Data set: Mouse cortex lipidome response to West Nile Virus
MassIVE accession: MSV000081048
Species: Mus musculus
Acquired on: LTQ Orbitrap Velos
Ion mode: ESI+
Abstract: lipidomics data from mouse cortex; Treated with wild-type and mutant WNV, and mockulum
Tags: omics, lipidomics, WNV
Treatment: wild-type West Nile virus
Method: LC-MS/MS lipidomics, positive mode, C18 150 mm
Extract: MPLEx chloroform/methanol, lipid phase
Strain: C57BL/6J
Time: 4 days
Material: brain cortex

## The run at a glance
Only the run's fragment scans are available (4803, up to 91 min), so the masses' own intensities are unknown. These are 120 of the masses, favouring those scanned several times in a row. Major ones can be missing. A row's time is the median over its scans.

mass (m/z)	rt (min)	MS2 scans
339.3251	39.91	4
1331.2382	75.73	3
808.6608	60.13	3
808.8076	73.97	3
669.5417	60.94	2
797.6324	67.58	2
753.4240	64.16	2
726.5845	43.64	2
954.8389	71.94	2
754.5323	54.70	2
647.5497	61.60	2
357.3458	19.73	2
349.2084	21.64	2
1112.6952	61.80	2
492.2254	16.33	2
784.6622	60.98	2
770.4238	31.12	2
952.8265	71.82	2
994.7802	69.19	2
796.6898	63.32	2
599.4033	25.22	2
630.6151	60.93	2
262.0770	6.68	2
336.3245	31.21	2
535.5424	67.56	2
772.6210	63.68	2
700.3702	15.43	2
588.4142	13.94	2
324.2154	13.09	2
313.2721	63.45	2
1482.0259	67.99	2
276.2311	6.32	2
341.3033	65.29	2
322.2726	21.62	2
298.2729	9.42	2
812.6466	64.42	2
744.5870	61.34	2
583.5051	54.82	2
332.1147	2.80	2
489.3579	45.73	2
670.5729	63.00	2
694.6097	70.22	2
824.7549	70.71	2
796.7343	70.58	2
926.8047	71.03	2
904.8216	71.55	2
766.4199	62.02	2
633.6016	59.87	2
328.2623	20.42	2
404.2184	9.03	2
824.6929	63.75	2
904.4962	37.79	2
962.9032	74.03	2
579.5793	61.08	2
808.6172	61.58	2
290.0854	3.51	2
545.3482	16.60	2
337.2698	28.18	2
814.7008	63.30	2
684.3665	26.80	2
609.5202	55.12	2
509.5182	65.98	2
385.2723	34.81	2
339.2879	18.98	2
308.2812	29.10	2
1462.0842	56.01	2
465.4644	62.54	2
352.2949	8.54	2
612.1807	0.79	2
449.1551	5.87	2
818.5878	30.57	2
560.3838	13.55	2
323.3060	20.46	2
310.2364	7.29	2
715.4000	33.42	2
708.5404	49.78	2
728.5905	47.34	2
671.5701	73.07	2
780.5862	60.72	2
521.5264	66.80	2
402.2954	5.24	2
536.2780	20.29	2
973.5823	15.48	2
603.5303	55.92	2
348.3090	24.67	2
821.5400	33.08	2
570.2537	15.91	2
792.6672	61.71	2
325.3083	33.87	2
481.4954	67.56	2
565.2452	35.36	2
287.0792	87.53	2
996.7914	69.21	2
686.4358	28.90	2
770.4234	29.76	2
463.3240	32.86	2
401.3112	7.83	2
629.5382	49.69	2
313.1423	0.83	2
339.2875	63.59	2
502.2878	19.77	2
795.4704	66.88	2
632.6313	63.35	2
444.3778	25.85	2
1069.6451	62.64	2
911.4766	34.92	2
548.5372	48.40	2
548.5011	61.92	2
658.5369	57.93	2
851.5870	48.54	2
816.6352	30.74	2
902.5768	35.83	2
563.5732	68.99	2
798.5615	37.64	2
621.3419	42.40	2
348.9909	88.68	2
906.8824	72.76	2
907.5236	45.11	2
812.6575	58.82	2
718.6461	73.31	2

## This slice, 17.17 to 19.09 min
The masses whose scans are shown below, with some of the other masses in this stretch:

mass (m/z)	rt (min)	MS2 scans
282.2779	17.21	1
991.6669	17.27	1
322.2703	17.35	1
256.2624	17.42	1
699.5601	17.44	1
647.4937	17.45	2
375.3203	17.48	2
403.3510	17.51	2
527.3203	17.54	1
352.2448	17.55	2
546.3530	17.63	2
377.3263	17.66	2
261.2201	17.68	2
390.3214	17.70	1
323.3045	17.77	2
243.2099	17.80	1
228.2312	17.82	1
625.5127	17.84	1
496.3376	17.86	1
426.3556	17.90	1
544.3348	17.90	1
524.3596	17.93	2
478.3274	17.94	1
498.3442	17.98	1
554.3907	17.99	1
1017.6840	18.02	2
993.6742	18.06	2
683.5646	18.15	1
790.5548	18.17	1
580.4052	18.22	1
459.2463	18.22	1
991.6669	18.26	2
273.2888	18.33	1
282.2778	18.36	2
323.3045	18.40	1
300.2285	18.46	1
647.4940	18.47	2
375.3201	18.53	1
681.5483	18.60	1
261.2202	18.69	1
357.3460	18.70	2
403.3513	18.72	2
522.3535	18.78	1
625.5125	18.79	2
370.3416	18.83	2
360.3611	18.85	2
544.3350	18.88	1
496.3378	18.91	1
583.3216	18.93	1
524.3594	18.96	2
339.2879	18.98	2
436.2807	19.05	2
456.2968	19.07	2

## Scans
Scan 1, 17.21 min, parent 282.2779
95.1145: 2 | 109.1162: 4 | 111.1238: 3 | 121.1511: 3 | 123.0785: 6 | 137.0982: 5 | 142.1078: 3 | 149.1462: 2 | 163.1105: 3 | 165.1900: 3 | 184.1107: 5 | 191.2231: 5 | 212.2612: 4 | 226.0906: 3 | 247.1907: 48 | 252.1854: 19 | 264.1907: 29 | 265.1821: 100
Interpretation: Best ion formula, uncertain: C18H36NO+. Some main peaks are unassigned, so the spectrum may be mixed.

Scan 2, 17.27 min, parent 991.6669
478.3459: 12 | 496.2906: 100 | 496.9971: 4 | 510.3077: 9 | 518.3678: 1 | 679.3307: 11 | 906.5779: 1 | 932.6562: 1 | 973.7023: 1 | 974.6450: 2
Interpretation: Tentatively the lipid LPC 16:0 (C24H50NO7P, [2M+H]+). Another ion of the same compound would help confirm this. Estimated probability 0.55.
Peak formulas, by exact mass:
679.3307 = C27H57N2O13P2+
496.2906 = C26H42NO8+
478.3459 = C35H44N+

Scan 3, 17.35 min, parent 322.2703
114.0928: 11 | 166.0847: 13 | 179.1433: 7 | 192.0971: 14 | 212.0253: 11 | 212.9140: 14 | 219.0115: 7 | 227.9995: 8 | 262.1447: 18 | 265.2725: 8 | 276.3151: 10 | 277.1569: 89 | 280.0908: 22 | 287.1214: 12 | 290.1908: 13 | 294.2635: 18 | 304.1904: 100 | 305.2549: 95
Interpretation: Composition C18H37NNaO2+; not identified further. Another ion of the same compound would help confirm this.

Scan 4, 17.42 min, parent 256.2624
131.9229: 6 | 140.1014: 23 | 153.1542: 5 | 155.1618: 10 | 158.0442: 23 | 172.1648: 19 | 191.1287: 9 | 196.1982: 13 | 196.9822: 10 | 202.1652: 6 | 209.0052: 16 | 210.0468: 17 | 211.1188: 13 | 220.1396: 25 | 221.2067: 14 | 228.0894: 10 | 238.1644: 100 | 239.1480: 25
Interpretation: Best ion formula, uncertain: C16H34NO+. Some main peaks are unassigned, so the spectrum may be mixed.

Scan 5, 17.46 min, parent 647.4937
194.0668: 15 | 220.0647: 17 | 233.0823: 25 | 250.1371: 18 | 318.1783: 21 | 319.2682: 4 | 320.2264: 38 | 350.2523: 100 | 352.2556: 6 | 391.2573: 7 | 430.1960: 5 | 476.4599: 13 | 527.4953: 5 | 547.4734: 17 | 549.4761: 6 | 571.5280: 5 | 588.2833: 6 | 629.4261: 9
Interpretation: Ion C36H68N2NaO6+, likely [M+Na]+ of C36H68N2O6; structure open. A better scan would help confirm this. Estimated probability 0.72.
Peak formulas, by exact mass:
547.4734 = C35H63O4+ (CH5N2NaO2 lost)
391.2573 = C20H36N2NaO4+
350.2523 = C17H36NO6+

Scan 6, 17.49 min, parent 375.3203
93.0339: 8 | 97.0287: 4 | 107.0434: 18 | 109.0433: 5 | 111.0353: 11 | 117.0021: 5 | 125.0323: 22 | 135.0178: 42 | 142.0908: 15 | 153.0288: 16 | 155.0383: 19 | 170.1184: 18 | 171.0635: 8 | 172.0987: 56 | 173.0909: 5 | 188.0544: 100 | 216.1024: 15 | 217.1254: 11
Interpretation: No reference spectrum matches. No formula scored well. Fragments with one fitting formula: 153.0288 C6H5N2O3+, 93.0339 C6H5O+.

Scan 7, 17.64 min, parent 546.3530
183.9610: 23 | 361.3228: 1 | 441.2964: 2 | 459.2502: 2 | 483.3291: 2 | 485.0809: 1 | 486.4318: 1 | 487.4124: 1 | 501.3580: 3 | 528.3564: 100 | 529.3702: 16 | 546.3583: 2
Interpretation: Composition C28H53NO7P+; not identified further. A better scan would help confirm this. Some main peaks are unassigned, so the spectrum may be mixed.

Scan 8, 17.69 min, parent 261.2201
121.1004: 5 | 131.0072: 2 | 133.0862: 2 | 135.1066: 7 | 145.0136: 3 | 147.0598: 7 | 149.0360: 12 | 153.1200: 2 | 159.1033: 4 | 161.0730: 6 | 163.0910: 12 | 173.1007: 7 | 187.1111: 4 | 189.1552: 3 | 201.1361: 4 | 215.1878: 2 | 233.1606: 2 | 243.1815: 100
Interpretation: Composition C18H29O+; not identified further. A better scan would help confirm this. Some main peaks are unassigned, so the spectrum may be mixed.

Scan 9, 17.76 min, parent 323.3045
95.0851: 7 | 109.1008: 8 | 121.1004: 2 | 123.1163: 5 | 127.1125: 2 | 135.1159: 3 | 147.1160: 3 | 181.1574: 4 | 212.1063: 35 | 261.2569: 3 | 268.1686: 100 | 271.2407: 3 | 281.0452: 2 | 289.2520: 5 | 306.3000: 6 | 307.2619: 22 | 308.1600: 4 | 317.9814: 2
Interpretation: Composition C20H39N2O+; not identified further. A better scan would help confirm this. Some main peaks are unassigned, so the spectrum may be mixed.

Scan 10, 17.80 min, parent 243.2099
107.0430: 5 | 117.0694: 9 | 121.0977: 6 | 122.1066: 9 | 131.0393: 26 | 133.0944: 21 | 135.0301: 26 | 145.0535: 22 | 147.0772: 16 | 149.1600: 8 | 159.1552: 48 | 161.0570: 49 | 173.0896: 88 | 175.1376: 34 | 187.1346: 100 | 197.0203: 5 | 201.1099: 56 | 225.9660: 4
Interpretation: Best ion formula, uncertain: C18H27+. Another ion of the same compound would help confirm this. Some main peaks are unassigned, so the spectrum may be mixed.

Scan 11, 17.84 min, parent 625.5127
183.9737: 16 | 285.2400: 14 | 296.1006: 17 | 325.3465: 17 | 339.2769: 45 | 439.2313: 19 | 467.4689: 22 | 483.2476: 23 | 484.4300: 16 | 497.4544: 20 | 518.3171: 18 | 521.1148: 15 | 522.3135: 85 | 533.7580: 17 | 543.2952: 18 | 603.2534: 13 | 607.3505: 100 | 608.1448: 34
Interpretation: Best ion formula, uncertain: C36H69N2O6+. Another ion of the same compound would help confirm this. Some main peaks are unassigned, so the spectrum may be mixed.

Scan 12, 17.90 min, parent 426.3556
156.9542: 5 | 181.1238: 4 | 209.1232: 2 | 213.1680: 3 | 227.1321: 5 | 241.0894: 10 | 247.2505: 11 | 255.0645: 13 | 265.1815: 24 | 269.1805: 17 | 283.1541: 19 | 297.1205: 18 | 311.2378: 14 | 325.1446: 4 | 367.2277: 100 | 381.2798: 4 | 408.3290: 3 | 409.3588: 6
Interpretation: Composition C25H48NO4+; not identified further. A better scan would help confirm this. Some main peaks are unassigned, so the spectrum may be mixed.

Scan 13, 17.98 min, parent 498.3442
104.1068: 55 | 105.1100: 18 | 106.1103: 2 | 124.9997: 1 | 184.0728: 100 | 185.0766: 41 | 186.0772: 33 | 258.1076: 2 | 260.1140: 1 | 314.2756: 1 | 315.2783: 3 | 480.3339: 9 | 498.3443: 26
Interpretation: Composition C24H51NO7P+; not identified further. Estimated probability 0.93. Likely class: Glycerophospholipids. The selected precursor is its M+2 isotope peak.

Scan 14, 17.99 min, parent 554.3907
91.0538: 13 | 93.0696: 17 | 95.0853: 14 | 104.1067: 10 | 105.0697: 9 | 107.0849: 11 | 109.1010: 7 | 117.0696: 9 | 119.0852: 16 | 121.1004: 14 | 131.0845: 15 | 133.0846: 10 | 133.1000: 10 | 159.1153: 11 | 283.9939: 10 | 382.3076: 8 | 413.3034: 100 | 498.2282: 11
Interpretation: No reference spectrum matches. No formula scored well. Fragments with one fitting formula: 131.0845 C10H11+, 121.1004 C9H13+, 119.0852 C9H11+, 117.0696 C9H9+, 109.1010 C8H13+, 107.0849 C8H11+, 105.0697 C8H9+, 104.1067 C5H14NO+, 95.0853 C7H11+, 93.0696 C7H9+, 91.0538 C7H7+.

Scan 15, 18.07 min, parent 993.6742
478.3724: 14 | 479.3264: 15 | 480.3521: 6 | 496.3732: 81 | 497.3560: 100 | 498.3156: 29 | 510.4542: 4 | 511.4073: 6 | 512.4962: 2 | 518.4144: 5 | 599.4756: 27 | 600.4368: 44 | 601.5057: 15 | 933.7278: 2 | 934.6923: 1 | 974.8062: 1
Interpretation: Best ion formula, uncertain: C48H101N2O14P2+. The selected precursor is its M+2 isotope peak. Estimated probability 0.85.

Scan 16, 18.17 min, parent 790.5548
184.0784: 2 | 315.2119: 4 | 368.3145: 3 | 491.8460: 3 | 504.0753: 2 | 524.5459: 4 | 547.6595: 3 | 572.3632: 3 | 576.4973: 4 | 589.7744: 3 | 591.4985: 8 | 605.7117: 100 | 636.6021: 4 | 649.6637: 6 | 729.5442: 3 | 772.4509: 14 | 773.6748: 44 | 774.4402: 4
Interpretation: Best ion formula, uncertain: C42H81NO10P+. Some main peaks are unassigned, so the spectrum may be mixed.

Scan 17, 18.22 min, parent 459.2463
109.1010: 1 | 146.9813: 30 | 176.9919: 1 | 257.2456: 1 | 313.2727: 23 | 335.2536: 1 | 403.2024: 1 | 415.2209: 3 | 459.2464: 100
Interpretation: [M+Na]+ of C21H41O7P; a weak lead is C=COP(=O)(O)OCC(O)COC(=O)CCCCCCCCCCCCCCC or something close to it. Estimated probability 0.51. Likely class: Glycerophospholipids.
Ranked candidates for C21H41O7P [M+Na]+:
C=COP(=O)(O)OCC(O)COC(=O)CCCCCCCCCCCCCCC, p=25%
CCCCCCCCCCCCCCCC(=O)OCC(O)COP1(=O)OCCO1 (in silico), p=10%
none of these, p=65%
Peak formulas, by exact mass:
459.2464 = C21H41NaO7P+ (precursor)
415.2209 = C19H37NaO6P+ (C2H4O lost)
313.2727 = C19H37O3+ (C2H4NaO4P lost)
146.9813 = C2H5NaO4P+

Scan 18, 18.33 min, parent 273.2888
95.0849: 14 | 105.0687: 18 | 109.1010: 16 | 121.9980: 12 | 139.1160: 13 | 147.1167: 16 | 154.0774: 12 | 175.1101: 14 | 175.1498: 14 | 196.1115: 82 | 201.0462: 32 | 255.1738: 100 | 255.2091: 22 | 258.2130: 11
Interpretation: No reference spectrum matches. No formula scored well.

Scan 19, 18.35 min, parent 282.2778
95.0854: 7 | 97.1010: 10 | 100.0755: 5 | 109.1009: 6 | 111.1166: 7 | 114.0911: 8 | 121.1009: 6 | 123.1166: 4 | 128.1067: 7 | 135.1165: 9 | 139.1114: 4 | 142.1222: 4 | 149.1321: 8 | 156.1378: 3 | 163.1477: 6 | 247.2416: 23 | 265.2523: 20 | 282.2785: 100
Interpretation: Tentatively the lipid FA 18:1 amide (C18H35NO, [M+H]+). Estimated probability 0.53.
Peak formulas, by exact mass:
282.2785 = C18H36NO+ (precursor)
265.2523 = C18H33O+ (NH3 lost)
247.2416 = C18H31+ (H2O + NH3 lost)
156.1378 = C9H18NO+ (C9H18 lost)
149.1321 = C11H17+
142.1222 = C8H16NO+ (C10H20 lost)
139.1114 = C9H15O+ (C9H21N lost)
135.1165 = C10H15+
128.1067 = C7H14NO+ (C11H22 lost)
123.1166 = C9H15+ (C9H21NO lost)
121.1009 = C9H13+
114.0911 = C6H12NO+ (C12H24 lost)
111.1166 = C8H15+ (C10H21NO lost)
109.1009 = C8H13+ (C10H23NO lost)
100.0755 = C5H10NO+ (C13H26 lost)
97.1010 = C7H13+ (C11H23NO lost)
95.0854 = C7H11+ (C11H25NO lost)

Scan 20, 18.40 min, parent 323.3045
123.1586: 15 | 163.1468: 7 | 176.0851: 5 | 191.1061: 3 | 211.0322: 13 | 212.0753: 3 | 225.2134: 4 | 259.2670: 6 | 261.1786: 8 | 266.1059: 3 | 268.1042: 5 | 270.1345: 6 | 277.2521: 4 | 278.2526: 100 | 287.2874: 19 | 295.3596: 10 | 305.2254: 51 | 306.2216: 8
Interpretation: Best ion formula, uncertain: C20H39N2O+. Another ion of the same compound would help confirm this. Some main peaks are unassigned, so the spectrum may be mixed.

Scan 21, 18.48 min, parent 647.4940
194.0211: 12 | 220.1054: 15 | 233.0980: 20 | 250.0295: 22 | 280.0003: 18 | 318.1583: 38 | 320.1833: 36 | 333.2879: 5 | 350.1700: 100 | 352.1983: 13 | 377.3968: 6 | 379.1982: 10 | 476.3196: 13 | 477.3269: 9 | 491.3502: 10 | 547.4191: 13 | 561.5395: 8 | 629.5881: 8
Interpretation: Ion C36H68N2NaO6+, likely [M+Na]+ of C36H68N2O6; structure open. A better scan would help confirm this. Estimated probability 0.71.
Peak formulas, by exact mass:
477.3269 = C25H46N2NaO5+ (C11H22O lost)
476.3196 = C25H45N2NaO5+•
233.0980 = C8H18NaO6+

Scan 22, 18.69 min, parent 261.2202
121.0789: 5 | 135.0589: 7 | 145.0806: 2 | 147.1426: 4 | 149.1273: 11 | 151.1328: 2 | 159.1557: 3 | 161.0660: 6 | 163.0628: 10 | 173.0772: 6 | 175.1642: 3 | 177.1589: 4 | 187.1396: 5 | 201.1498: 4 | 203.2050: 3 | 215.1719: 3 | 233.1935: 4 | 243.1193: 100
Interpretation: Best ion formula, uncertain: C18H29O+. A better scan would help confirm this. Some main peaks are unassigned, so the spectrum may be mixed.

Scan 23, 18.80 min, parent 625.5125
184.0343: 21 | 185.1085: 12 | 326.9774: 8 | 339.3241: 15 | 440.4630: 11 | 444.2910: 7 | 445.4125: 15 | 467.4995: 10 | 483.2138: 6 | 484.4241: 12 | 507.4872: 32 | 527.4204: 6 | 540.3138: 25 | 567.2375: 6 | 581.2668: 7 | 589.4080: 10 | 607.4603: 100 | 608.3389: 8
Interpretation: Best ion formula, uncertain: C36H69N2O6+. Another ion of the same compound would help confirm this.

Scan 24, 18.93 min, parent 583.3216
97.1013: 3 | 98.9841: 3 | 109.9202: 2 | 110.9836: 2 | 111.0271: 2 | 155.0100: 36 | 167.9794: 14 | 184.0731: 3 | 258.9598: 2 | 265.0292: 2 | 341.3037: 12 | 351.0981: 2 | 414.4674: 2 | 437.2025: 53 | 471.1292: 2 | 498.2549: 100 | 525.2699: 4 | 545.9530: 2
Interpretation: Best ion formula, uncertain: C27H52O11P+. A better scan would help confirm this.

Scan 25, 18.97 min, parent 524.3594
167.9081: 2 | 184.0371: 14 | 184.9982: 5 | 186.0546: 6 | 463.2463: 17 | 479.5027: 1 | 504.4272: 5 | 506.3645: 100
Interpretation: Best ion formula, uncertain: C26H53NO7P+. The selected precursor is its M+2 isotope peak.

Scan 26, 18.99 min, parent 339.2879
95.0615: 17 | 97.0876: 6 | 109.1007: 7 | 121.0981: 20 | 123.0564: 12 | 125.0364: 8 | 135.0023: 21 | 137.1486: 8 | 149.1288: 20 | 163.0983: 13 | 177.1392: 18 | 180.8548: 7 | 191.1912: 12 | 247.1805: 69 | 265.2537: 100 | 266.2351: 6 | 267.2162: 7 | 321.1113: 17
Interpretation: Best ion formula, uncertain: C21H39O3+. Some main peaks are unassigned, so the spectrum may be mixed.

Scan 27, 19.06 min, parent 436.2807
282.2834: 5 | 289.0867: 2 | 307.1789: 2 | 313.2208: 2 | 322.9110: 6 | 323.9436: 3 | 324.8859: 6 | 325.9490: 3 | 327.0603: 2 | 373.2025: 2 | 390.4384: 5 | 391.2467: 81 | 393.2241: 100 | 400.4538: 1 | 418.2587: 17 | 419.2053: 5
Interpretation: Composition C21H43NO6P+; not identified further. A better scan would help confirm this.

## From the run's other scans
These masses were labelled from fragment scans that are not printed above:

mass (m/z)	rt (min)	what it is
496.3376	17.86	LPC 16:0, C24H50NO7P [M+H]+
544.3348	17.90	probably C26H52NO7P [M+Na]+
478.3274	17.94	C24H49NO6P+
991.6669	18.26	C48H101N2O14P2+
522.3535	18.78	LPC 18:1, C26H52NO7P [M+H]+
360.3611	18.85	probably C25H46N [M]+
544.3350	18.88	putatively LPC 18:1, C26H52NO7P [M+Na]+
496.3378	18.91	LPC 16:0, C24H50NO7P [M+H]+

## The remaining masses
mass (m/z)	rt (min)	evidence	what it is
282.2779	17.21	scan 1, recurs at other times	tentatively C18H36NO+ (the spectrum may be mixed) (perhaps background, or a peak's tail)
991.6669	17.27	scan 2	tentatively LPC 16:0, C24H50NO7P [2M+H]+
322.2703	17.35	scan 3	probably C18H37NNaO2+
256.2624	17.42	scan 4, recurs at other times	tentatively C16H34NO+ (the spectrum may be mixed) (perhaps background, or a peak's tail)
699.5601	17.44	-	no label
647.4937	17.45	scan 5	probably C36H68N2O6 [M+Na]+
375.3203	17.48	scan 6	no label
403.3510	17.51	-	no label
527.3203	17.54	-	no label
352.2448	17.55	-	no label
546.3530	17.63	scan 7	probably C28H53NO7P+ (the spectrum may be mixed)
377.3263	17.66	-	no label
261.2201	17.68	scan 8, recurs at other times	probably C18H29O+ (the spectrum may be mixed) (perhaps background, or a peak's tail)
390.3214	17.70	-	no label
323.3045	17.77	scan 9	probably C20H39N2O+ (the spectrum may be mixed)
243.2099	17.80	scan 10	tentatively C18H27+ (the spectrum may be mixed)
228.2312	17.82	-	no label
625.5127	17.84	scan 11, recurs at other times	tentatively C36H69N2O6+ (the spectrum may be mixed) (perhaps background, or a peak's tail)
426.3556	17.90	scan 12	probably C25H48NO4+ (the spectrum may be mixed)
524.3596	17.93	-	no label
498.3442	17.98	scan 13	perhaps an isotope peak of C24H51NO7P+
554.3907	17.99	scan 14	no label
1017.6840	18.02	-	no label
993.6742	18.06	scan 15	perhaps an isotope peak of C48H101N2O14P2+
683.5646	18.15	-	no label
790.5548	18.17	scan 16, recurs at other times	tentatively C42H81NO10P+ (the spectrum may be mixed) (perhaps background, or a peak's tail)
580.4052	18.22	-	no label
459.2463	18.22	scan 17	tentatively C=COP(=O)(O)OCC(O)COC(=O)CCCCCCCCCCCCCCC or an isomer, C21H41O7P [M+Na]+
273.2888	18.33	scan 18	no label
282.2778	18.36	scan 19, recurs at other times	tentatively FA 18:1 amide, C18H35NO [M+H]+, usually a lab contaminant (perhaps background, or a peak's tail)
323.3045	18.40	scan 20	tentatively C20H39N2O+ (the spectrum may be mixed)
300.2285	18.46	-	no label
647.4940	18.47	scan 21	probably C36H68N2O6 [M+Na]+
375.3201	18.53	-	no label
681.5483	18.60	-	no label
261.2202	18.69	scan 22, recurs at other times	tentatively C18H29O+ (the spectrum may be mixed) (perhaps background, or a peak's tail)
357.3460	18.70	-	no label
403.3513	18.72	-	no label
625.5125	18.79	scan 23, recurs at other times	tentatively C36H69N2O6+ (perhaps background, or a peak's tail)
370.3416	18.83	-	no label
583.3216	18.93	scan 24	tentatively C27H52O11P+
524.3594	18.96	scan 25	perhaps an isotope peak of C26H53NO7P+
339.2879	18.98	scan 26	tentatively C21H39O3+ (the spectrum may be mixed)
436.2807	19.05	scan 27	probably C21H43NO6P+
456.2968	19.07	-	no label